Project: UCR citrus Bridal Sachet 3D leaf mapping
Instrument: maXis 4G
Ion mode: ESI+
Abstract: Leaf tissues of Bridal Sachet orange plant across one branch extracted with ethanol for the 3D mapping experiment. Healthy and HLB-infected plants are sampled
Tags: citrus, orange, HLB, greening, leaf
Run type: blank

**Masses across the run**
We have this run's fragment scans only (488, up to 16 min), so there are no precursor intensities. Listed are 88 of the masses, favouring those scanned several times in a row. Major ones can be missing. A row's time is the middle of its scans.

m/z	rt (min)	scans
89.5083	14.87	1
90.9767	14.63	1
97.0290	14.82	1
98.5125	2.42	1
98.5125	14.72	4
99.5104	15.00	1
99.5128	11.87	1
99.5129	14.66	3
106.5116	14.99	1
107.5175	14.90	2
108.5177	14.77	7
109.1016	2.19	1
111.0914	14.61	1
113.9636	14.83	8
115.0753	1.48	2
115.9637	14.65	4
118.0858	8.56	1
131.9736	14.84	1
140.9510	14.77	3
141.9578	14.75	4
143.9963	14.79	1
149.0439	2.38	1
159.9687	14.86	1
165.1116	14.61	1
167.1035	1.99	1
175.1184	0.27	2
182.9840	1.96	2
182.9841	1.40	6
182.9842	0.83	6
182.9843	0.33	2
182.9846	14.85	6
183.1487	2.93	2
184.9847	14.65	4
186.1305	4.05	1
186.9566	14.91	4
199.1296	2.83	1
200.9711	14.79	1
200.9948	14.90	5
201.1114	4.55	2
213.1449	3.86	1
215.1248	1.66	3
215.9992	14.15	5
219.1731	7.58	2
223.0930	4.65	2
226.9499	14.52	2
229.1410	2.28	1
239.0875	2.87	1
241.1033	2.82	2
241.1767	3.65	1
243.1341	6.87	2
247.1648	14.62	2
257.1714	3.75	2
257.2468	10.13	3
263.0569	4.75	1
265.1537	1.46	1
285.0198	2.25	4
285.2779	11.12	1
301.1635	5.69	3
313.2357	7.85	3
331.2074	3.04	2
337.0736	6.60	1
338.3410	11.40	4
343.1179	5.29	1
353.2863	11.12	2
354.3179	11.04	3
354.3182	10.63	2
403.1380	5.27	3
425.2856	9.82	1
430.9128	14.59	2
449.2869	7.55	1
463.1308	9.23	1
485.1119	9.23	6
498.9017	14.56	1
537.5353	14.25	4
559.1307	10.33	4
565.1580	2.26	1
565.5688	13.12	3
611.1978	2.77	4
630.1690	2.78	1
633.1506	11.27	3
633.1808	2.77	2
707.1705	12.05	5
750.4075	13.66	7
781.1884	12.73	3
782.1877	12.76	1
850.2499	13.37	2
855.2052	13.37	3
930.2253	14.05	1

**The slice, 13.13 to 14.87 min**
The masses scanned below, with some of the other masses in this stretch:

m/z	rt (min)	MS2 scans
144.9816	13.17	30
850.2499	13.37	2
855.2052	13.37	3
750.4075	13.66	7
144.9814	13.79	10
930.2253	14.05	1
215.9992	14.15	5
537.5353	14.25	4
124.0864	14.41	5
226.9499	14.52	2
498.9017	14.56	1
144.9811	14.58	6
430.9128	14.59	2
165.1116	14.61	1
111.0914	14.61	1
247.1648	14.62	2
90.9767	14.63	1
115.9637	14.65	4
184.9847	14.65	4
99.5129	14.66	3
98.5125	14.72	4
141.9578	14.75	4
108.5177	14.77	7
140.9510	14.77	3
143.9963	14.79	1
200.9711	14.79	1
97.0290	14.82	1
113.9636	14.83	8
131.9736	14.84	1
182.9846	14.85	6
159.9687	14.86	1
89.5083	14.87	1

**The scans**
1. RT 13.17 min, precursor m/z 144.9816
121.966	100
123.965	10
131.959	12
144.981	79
Reads as inorganic or metal-containing ion.

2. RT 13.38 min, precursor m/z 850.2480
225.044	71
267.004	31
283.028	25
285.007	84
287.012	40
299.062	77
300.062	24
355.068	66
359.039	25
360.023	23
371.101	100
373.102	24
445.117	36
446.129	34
Reads as siloxane background ion.

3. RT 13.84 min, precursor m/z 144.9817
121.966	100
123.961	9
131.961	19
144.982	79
Reads as inorganic or metal-containing ion.

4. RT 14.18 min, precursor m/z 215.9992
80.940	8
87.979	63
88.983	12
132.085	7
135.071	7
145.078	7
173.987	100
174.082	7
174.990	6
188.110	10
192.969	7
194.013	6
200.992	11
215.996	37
Reads as inorganic or metal-containing ion. This scan alone may not settle the call.

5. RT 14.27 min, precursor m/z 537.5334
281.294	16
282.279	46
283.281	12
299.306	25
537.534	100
Tentatively N-[2-(hexadecanoylamino)ethyl]hexadecanamide, CCCCCCCCCCCCCCCC(=O)NCCNC(=O)CCCCCCCCCCCCCCC or a related isomer (C34H68N2O2, [M+H]+).
Peak formulas, by exact mass:
537.534 C34H69N2O2+ (precursor)
299.306 C18H39N2O+
282.279 C18H36NO+
281.294 C18H37N2+

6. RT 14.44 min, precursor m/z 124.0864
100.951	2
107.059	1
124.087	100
Tentative composition C6H10N3+. This scan alone may not settle the call.

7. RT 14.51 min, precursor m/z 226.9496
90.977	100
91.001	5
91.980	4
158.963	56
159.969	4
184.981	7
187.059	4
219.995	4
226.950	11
Reads as salt cluster ion.

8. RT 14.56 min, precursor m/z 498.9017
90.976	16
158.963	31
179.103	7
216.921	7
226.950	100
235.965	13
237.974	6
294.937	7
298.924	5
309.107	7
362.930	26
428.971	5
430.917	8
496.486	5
Reads as salt cluster ion.

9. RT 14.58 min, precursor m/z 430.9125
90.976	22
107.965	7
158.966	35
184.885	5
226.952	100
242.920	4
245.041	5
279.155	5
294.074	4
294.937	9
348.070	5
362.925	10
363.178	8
Reads as salt cluster ion.

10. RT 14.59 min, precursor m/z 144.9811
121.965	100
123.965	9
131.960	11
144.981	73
Reads as inorganic or metal-containing ion.

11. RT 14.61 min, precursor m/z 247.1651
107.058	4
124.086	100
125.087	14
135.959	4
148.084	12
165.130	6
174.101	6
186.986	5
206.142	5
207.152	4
The ion is C12H19N6+. This scan alone may not settle the call.
Peak formulas, by exact mass:
174.101 C10H12N3+ (C2H7N3 lost)
124.086 C6H10N3+

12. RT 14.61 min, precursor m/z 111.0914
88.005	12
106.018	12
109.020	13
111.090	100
Tentative composition C6H11N2+.

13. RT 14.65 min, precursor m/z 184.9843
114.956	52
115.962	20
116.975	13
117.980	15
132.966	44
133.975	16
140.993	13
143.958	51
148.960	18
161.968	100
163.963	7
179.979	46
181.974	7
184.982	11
Reads as inorganic or metal-containing ion.

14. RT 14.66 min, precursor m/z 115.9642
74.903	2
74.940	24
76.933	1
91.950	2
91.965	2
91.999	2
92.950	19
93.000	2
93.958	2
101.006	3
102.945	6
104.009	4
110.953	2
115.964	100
Reads as inorganic or metal-containing ion.

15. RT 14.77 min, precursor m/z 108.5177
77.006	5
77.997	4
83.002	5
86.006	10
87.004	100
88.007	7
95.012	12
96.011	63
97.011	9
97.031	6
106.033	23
Reads as inorganic or metal-containing ion. This scan alone may not settle the call.

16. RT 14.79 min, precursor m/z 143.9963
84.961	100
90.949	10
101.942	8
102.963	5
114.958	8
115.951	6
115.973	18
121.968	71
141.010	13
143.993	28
Reads as inorganic or metal-containing ion. This scan alone may not settle the call.

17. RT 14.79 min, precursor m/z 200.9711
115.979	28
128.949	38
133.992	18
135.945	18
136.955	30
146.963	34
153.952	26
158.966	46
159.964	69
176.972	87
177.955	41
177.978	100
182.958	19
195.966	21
Reads as inorganic or metal-containing ion. This scan alone may not settle the call.

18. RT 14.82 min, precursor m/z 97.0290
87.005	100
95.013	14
C5H5O2+; most likely C5H4O2 as [M+H]+. No structure assigned.

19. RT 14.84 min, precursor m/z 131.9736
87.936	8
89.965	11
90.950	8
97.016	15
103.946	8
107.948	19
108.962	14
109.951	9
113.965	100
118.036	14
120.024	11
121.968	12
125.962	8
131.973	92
Likely iron adduct ion: FeC2H6NO2+. This scan alone may not settle the call.

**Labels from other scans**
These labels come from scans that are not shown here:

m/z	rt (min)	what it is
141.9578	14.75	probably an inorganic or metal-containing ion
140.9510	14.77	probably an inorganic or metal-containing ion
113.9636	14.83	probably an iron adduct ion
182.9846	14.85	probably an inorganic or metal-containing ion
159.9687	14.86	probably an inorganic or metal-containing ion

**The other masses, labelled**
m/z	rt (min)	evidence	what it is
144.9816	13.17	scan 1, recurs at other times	probably an inorganic or metal-containing ion (perhaps background, or a peak's tail)
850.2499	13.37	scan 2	probably a siloxane background ion
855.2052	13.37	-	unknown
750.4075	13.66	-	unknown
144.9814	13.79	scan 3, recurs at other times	probably an inorganic or metal-containing ion (perhaps background, or a peak's tail)
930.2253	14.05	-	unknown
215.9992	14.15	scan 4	probably an inorganic or metal-containing ion
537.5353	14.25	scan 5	tentatively N-[2-(hexadecanoylamino)ethyl]hexadecanamide or an isomer, C34H68N2O2 [M+H]+, usually a lab contaminant
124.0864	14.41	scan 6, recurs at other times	tentatively C6H10N3+ (perhaps background, or a peak's tail)
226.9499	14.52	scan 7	probably a salt cluster ion
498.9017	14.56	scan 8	probably a salt cluster ion
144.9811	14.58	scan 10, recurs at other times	probably an inorganic or metal-containing ion (perhaps background, or a peak's tail)
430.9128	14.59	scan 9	probably a salt cluster ion
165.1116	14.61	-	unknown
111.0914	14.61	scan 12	tentatively C6H11N2+
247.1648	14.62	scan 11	probably C12H19N6+
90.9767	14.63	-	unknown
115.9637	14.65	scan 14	probably an inorganic or metal-containing ion
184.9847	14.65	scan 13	probably an inorganic or metal-containing ion
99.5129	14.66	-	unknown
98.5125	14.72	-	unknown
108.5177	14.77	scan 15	probably an inorganic or metal-containing ion
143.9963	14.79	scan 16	probably an inorganic or metal-containing ion
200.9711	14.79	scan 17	probably an inorganic or metal-containing ion
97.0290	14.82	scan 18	probably C5H4O2 [M+H]+
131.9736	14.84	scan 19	probably an iron adduct ion
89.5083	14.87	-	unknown